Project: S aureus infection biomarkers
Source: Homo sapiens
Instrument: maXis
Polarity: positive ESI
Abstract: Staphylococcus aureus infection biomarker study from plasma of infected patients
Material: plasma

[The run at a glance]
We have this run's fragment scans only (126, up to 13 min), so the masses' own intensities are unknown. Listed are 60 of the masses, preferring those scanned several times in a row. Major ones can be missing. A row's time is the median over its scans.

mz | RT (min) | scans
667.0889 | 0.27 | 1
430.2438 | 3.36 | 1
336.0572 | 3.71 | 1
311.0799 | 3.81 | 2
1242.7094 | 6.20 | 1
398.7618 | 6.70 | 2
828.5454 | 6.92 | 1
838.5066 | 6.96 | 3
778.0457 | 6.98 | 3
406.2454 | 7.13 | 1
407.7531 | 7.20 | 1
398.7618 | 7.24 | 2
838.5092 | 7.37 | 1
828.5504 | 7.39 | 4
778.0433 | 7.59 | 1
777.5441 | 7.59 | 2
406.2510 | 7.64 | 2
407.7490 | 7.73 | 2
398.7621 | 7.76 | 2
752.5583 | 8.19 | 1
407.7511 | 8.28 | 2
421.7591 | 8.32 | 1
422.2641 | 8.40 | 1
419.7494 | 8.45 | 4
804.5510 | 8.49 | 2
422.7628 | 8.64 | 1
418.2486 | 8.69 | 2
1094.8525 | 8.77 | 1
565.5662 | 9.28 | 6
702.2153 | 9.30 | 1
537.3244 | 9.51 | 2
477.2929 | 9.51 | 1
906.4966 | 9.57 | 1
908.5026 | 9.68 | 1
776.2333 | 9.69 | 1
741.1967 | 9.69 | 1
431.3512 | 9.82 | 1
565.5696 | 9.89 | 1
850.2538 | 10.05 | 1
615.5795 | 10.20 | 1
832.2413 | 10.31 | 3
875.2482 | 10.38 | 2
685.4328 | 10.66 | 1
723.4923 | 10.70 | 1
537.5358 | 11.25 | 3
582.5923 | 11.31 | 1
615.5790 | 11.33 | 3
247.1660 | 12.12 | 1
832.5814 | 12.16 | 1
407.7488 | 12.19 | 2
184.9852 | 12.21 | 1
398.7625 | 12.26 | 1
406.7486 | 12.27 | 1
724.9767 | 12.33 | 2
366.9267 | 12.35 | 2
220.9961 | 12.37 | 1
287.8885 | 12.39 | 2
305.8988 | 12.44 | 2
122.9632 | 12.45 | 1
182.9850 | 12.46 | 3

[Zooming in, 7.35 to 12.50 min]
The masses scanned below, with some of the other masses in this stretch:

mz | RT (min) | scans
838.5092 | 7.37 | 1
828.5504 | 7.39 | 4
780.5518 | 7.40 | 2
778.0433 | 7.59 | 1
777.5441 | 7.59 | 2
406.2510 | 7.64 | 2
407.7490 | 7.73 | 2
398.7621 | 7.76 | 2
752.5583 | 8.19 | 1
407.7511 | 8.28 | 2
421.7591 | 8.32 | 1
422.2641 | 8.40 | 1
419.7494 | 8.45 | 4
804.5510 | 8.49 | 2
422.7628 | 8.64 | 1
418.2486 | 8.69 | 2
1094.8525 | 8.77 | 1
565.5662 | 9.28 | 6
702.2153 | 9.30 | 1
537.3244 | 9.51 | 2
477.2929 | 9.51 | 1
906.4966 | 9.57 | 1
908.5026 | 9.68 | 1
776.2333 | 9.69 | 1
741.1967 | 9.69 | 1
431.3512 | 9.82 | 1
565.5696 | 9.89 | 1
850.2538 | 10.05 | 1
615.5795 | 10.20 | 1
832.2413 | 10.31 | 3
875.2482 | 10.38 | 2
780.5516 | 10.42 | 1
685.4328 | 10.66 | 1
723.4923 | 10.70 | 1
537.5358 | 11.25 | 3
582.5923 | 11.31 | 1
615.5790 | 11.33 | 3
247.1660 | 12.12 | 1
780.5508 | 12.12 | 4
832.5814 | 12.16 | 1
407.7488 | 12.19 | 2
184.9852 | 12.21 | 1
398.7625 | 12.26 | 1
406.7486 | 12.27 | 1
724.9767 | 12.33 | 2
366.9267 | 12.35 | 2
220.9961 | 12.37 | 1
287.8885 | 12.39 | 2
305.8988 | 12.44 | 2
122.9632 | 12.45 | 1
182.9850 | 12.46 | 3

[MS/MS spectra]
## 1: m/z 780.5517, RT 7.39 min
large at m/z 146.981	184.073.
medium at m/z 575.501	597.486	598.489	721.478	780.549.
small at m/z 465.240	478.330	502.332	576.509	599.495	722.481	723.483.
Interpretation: Tentative composition C42H80NNaO8P+. Estimated probability 0.62.
Annotated peaks:
- 146.981 = C2H5NaO4P+
- 721.478 = C39H71NaO8P+ (loss of C3H9N)
- 780.549 = C42H80NNaO8P+ (precursor)

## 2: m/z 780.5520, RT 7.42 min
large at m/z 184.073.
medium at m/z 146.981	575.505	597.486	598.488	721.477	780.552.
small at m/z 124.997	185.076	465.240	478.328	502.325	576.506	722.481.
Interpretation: Tentative composition C42H80NNaO8P+. Estimated probability 0.62.
Annotated peaks:
- 146.981 = C2H5NaO4P+
- 575.505 = C37H67O4+
- 721.477 = C39H71NaO8P+ (loss of C3H9N)
- 780.552 = C42H80NNaO8P+ (precursor)

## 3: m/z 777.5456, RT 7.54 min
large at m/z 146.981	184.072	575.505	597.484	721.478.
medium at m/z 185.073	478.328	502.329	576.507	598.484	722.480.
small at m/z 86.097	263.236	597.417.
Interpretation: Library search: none. No formula scored well. Neutral losses: C4H8 to 721.478, C6H12O6 to 597.484. By mass alone: 86.097 C5H12N+.

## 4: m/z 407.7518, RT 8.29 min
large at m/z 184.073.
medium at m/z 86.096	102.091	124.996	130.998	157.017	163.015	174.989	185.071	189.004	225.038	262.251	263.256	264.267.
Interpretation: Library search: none. No formula scored well. By mass alone: 86.096 C5H12N+.

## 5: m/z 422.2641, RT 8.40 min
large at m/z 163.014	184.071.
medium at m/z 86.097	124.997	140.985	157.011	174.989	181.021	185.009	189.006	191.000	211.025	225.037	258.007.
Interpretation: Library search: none. No formula scored well. By mass alone: 86.097 C5H12N+.

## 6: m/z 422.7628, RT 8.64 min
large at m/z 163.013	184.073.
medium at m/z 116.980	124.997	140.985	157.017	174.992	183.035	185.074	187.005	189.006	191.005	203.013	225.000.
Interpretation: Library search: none. No formula scored well.

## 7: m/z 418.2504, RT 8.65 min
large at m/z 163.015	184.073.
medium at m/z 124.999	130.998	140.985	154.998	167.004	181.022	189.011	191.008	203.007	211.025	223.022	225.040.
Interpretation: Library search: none. No formula scored well.

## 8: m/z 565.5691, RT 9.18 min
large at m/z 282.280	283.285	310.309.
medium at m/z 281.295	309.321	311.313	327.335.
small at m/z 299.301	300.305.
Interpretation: [M+H]+ of C36H72N2O2; probably N-[2-(hexadecanoylamino)ethyl]octadecanamide, CCCCCCCCCCCCCCCCCC(=O)NCCNC(=O)CCCCCCCCCCCCCCC or a near isomer. Estimated probability 0.73.
Annotated peaks:
- 281.295 = C18H37N2+
- 282.280 = C18H36NO+
- 310.309 = C20H40NO+
- 327.335 = C20H43N2O+

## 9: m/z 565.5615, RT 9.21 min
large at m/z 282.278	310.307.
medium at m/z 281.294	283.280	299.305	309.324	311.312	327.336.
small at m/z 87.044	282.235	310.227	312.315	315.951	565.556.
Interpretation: [M+H]+ of C36H72N2O2; probably N-[2-(hexadecanoylamino)ethyl]octadecanamide, CCCCCCCCCCCCCCCCCC(=O)NCCNC(=O)CCCCCCCCCCCCCCC or a near isomer. Estimated probability 0.73.
Annotated peaks:
- 281.294 = C18H37N2+
- 282.278 = C18H36NO+
- 299.305 = C18H39N2O+
- 309.324 = C20H41N2+
- 310.307 = C20H40NO+
- 327.336 = C20H43N2O+

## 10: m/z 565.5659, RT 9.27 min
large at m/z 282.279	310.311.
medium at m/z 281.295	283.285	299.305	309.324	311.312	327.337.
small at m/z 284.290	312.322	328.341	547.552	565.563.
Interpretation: [M+H]+ of C36H72N2O2; probably N-[2-(hexadecanoylamino)ethyl]octadecanamide, CCCCCCCCCCCCCCCCCC(=O)NCCNC(=O)CCCCCCCCCCCCCCC or a near isomer. Estimated probability 0.73.
Annotated peaks:
- 281.295 = C18H37N2+
- 282.279 = C18H36NO+
- 299.305 = C18H39N2O+
- 309.324 = C20H41N2+
- 310.311 = C20H40NO+
- 327.337 = C20H43N2O+
- 565.563 = C36H73N2O2+ (precursor)

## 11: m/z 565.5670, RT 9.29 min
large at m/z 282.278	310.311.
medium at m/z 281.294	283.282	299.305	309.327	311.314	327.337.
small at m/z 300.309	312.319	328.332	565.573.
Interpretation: [M+H]+ of C36H72N2O2; probably N-[2-(hexadecanoylamino)ethyl]octadecanamide, CCCCCCCCCCCCCCCCCC(=O)NCCNC(=O)CCCCCCCCCCCCCCC or a near isomer. Estimated probability 0.73. Class: Fatty Acyls.
Annotated peaks:
- 281.294 = C18H37N2+
- 282.278 = C18H36NO+
- 299.305 = C18H39N2O+
- 309.327 = C20H41N2+
- 310.311 = C20H40NO+
- 327.337 = C20H43N2O+

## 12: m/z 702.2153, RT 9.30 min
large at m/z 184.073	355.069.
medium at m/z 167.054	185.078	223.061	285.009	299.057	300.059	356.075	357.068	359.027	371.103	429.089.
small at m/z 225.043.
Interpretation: Likely siloxane background ion. Estimated probability 0.95.

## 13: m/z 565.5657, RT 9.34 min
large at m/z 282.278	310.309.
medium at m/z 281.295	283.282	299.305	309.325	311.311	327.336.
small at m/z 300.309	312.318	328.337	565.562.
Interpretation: [M+H]+ of C36H72N2O2; probably N-[2-(hexadecanoylamino)ethyl]octadecanamide, CCCCCCCCCCCCCCCCCC(=O)NCCNC(=O)CCCCCCCCCCCCCCC or a near isomer. Estimated probability 0.73. Class: Fatty Acyls.
Annotated peaks:
- 281.295 = C18H37N2+
- 282.278 = C18H36NO+
- 299.305 = C18H39N2O+
- 309.325 = C20H41N2+
- 310.309 = C20H40NO+
- 327.336 = C20H43N2O+
- 565.562 = C36H73N2O2+ (precursor)

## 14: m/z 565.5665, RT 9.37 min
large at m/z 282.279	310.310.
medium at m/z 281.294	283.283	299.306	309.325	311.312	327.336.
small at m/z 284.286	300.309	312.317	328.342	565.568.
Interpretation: [M+H]+ of C36H72N2O2; probably N-[2-(hexadecanoylamino)ethyl]octadecanamide, CCCCCCCCCCCCCCCCCC(=O)NCCNC(=O)CCCCCCCCCCCCCCC or a near isomer. Estimated probability 0.73. Class: Fatty Acyls.
Annotated peaks:
- 281.294 = C18H37N2+
- 282.279 = C18H36NO+
- 299.306 = C18H39N2O+
- 309.325 = C20H41N2+
- 310.310 = C20H40NO+
- 327.336 = C20H43N2O+
- 565.568 = C36H73N2O2+ (precursor)

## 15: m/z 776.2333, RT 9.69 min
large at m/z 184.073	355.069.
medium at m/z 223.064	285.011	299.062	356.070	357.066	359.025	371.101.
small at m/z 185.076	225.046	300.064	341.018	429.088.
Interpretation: Likely siloxane background ion. Estimated probability 0.95.

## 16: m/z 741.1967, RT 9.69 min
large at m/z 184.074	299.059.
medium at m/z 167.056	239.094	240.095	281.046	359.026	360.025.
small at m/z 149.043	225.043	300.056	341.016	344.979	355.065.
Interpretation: Likely siloxane background ion. Estimated probability 0.95.

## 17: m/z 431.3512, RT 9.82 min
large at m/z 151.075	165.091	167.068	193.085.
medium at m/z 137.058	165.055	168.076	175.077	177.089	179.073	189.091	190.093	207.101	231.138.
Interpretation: Tentative composition C28H47O3+. A better scan would help confirm this. Estimated probability 0.70.
Chance of each structure for C28H46O3 [M+H]+:
- 0.07 CC1=C(C)C2=C(CCC(C)(CCCC(C)CCCC(C)CCCC(C)C)O2)C(=O)C1=O
- 0.04 CC(=CCC1=C(O)C(C)=C(C)C(=O)C1=O)CCCC(C)CCCC(C)CCCC(C)C
- 0.03 Cc1c(O)cc2c(c1C)OC(C)(CCCC(C)CCCC(C)CCCC(C)C)CC2=O
- 0.86 something else
Annotated peaks:
- 137.058 = C8H9O2+
- 151.075 = C9H11O2+
- 165.055 = C9H9O3+
- 165.091 = C10H13O2+
- 167.068 = C9H11O3+
- 177.089 = C11H13O2+
- 189.091 = C12H13O2+
- 193.085 = C11H13O3+
- 207.101 = C12H15O3+
- 231.138 = C15H19O2+

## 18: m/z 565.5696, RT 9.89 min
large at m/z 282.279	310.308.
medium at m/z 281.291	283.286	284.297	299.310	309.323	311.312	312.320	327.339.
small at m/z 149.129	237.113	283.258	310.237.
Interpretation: [M+H]+ of C36H72N2O2; probably N-[2-(hexadecanoylamino)ethyl]octadecanamide, CCCCCCCCCCCCCCCCCC(=O)NCCNC(=O)CCCCCCCCCCCCCCC or a near isomer. Estimated probability 0.73.
Annotated peaks:
- 149.129 = C6H17N2O2+
- 282.279 = C18H36NO+
- 309.323 = C20H41N2+
- 310.308 = C20H40NO+
- 327.339 = C20H43N2O+

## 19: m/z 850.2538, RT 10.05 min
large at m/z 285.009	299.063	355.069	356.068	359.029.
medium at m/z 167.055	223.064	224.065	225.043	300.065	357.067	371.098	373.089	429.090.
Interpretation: Likely siloxane background ion. Estimated probability 0.95.

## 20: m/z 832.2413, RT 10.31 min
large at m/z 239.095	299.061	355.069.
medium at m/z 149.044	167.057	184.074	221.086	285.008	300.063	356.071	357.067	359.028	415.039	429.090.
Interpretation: Likely siloxane background ion. Estimated probability 0.95.

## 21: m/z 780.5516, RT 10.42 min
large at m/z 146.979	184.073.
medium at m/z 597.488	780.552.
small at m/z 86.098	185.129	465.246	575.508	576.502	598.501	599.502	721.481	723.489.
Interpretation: Tentative composition C42H80NNaO8P+. Estimated probability 0.62.
Annotated peaks:
- 86.098 = C5H12N+
- 780.552 = C42H80NNaO8P+ (precursor)

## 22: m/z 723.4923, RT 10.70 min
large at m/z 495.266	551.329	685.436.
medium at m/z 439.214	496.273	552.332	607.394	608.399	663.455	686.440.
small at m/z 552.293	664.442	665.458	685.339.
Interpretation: Ion formula C39H73NaO8P+; adduct and structure open. This ion alone may not settle the call. Some main peaks are unassigned, so the spectrum may be mixed.

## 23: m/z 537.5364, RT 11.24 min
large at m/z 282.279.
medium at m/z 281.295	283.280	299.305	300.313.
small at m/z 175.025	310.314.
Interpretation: Tentatively N-[2-(hexadecanoylamino)ethyl]hexadecanamide, CCCCCCCCCCCCCCCC(=O)NCCNC(=O)CCCCCCCCCCCCCCC or a related isomer (C34H68N2O2, [M+H]+). Estimated probability 0.68.
Annotated peaks:
- 281.295 = C18H37N2+
- 282.279 = C18H36NO+
- 299.305 = C18H39N2O+

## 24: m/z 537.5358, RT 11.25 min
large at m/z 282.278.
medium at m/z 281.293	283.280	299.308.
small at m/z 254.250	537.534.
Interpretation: Tentatively N-[2-(hexadecanoylamino)ethyl]hexadecanamide, CCCCCCCCCCCCCCCC(=O)NCCNC(=O)CCCCCCCCCCCCCCC or a related isomer (C34H68N2O2, [M+H]+). Estimated probability 0.68.
Annotated peaks:
- 281.293 = C18H37N2+
- 282.278 = C18H36NO+
- 537.534 = C34H69N2O2+ (precursor)

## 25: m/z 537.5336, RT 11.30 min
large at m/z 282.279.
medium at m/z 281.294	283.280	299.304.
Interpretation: Tentatively N-[2-(hexadecanoylamino)ethyl]hexadecanamide, CCCCCCCCCCCCCCCC(=O)NCCNC(=O)CCCCCCCCCCCCCCC or a related isomer (C34H68N2O2, [M+H]+). Estimated probability 0.68.
Annotated peaks:
- 281.294 = C18H37N2+
- 282.279 = C18H36NO+
- 299.304 = C18H39N2O+

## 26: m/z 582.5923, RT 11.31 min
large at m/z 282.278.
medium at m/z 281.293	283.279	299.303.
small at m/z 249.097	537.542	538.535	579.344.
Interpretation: [M+NH4]+ of C36H72N2O2; probably N-[2-(hexadecanoylamino)ethyl]octadecanamide, CCCCCCCCCCCCCCCCCC(=O)NCCNC(=O)CCCCCCCCCCCCCCC or a near isomer. Estimated probability 0.71.
Annotated peaks:
- 281.293 = C18H37N2+
- 282.278 = C18H36NO+
- 299.303 = C18H39N2O+

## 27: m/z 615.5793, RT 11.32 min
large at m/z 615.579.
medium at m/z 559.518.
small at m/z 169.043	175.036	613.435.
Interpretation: Tentative composition C38H76N2NaO2+. A better scan would help confirm this. Estimated probability 0.82.
Chance of each structure for C38H76N2O2 [M+Na]+:
- 0.14 CCCCCCCCCCCCCC(=O)N(CCN(C(=O)CCCCCCCCCCCCC)C(C)(C)C)C(C)(C)C
- 0.03 CCCCCCCCCCCCCCCCCC(=O)NCCNC(=O)CCCCCCCCCCCCCCCCC
- 0.83 something else
Annotated peaks:
- 559.518 = C34H68N2NaO2+ (loss of C4H8)
- 615.579 = C38H76N2NaO2+ (precursor)

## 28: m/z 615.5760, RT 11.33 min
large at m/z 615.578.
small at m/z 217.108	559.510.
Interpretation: Tentative composition C38H76N2NaO2+. A better scan would help confirm this. Estimated probability 0.82.
Chance of each structure for C38H76N2O2 [M+Na]+:
- 0.14 CCCCCCCCCCCCCC(=O)N(CCN(C(=O)CCCCCCCCCCCCC)C(C)(C)C)C(C)(C)C
- 0.03 CCCCCCCCCCCCCCCCCC(=O)NCCNC(=O)CCCCCCCCCCCCCCCCC
- 0.83 something else
Annotated peaks:
- 559.510 = C34H68N2NaO2+ (loss of C4H8)
- 615.578 = C38H76N2NaO2+ (precursor)

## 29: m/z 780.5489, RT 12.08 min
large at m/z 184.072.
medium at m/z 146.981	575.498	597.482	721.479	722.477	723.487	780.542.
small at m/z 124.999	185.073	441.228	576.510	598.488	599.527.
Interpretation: Tentative composition C42H80NNaO8P+. Estimated probability 0.62.
Annotated peaks:
- 146.981 = C2H5NaO4P+
- 721.479 = C39H71NaO8P+ (loss of C3H9N)
- 722.477 = C38H70NNaO8P+ (loss of C4H10)
- 723.487 = C39H73NaO8P+ (loss of C3H7N)
- 780.542 = C42H80NNaO8P+ (precursor)

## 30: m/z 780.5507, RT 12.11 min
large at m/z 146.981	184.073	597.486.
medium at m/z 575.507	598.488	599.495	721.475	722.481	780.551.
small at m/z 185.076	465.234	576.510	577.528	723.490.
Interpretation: Tentative composition C42H80NNaO8P+. Estimated probability 0.62. Class: Glycerophospholipids.
Annotated peaks:
- 146.981 = C2H5NaO4P+
- 465.234 = C23H39NaO6P+
- 721.475 = C39H71NaO8P+ (loss of C3H9N)
- 723.490 = C39H73NaO8P+ (loss of C3H7N)
- 780.551 = C42H80NNaO8P+ (precursor)

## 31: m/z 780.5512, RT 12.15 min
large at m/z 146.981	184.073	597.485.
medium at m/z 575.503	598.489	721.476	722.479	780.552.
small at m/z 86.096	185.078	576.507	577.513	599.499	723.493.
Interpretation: Tentative composition C42H80NNaO8P+. Estimated probability 0.62.
Annotated peaks:
- 146.981 = C2H5NaO4P+
- 721.476 = C39H71NaO8P+ (loss of C3H9N)
- 723.493 = C39H73NaO8P+ (loss of C3H7N)
- 780.552 = C42H80NNaO8P+ (precursor)

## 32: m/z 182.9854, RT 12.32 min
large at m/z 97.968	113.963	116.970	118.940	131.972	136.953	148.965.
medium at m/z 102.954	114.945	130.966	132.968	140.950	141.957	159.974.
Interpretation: Likely inorganic or metal-containing ion. Estimated probability 0.80.

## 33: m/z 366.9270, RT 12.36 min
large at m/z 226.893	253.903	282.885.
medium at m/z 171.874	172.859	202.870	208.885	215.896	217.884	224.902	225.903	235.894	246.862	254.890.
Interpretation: Likely inorganic or metal-containing ion. Estimated probability 0.80.

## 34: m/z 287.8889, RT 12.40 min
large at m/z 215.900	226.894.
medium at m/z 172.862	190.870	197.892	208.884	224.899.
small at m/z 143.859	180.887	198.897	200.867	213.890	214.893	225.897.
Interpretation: Likely inorganic or metal-containing ion. Estimated probability 0.80.

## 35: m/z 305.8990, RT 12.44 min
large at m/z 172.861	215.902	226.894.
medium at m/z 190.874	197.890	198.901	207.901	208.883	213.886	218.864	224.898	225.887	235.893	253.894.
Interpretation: Likely inorganic or metal-containing ion. Estimated probability 0.80.

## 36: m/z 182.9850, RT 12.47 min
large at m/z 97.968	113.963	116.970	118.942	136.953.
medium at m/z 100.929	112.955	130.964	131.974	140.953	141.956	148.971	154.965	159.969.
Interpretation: Likely inorganic or metal-containing ion. Estimated probability 0.80.

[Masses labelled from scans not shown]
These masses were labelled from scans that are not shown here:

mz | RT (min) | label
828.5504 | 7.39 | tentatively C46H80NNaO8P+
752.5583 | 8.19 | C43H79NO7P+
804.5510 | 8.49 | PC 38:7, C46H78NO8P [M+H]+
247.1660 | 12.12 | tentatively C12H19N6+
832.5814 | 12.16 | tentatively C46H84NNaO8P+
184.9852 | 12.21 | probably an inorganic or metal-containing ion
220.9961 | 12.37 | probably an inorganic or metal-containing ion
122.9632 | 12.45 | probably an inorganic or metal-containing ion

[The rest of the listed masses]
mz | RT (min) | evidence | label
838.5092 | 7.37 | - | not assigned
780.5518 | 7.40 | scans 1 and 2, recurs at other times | tentatively C42H80NNaO8P+ (perhaps background, or a peak's tail)
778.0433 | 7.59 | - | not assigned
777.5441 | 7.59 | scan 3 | not assigned
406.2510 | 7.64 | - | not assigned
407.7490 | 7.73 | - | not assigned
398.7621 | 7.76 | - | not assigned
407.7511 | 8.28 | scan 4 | not assigned
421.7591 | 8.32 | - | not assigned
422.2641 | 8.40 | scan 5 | not assigned
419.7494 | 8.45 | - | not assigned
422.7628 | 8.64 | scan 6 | not assigned
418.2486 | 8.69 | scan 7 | not assigned
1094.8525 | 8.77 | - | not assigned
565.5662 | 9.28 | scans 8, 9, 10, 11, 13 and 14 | likely N-[2-(hexadecanoylamino)ethyl]octadecanamide or an isomer, C36H72N2O2 [M+H]+, usually a lab contaminant
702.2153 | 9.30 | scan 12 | probably a siloxane background ion
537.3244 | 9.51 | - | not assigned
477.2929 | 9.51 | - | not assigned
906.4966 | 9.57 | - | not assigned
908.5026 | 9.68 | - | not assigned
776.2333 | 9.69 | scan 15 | probably a siloxane background ion
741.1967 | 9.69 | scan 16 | probably a siloxane background ion
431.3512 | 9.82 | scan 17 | tentatively C28H47O3+
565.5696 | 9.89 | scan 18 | likely N-[2-(hexadecanoylamino)ethyl]octadecanamide or an isomer, C36H72N2O2 [M+H]+, usually a lab contaminant
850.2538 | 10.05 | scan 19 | probably a siloxane background ion
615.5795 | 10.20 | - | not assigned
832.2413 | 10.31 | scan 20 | probably a siloxane background ion
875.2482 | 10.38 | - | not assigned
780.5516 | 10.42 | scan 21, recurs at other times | tentatively C42H80NNaO8P+ (perhaps background, or a peak's tail)
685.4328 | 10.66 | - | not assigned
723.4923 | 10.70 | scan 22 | probably C39H73NaO8P+ (the spectrum may be mixed)
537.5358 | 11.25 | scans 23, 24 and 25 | tentatively N-[2-(hexadecanoylamino)ethyl]hexadecanamide or an isomer, C34H68N2O2 [M+H]+, usually a lab contaminant
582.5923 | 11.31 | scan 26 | likely N-[2-(hexadecanoylamino)ethyl]octadecanamide or an isomer, C36H72N2O2 [M+NH4]+, usually a lab contaminant
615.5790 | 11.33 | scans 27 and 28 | tentatively C38H76N2NaO2+
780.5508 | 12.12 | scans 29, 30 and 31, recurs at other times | tentatively C42H80NNaO8P+ (perhaps background, or a peak's tail)
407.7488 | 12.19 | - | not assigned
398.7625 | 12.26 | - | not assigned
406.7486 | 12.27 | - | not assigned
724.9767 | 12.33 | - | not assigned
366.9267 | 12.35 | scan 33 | probably an inorganic or metal-containing ion
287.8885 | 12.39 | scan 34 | probably an inorganic or metal-containing ion
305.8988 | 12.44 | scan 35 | probably an inorganic or metal-containing ion
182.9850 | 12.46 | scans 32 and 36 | probably an inorganic or metal-containing ion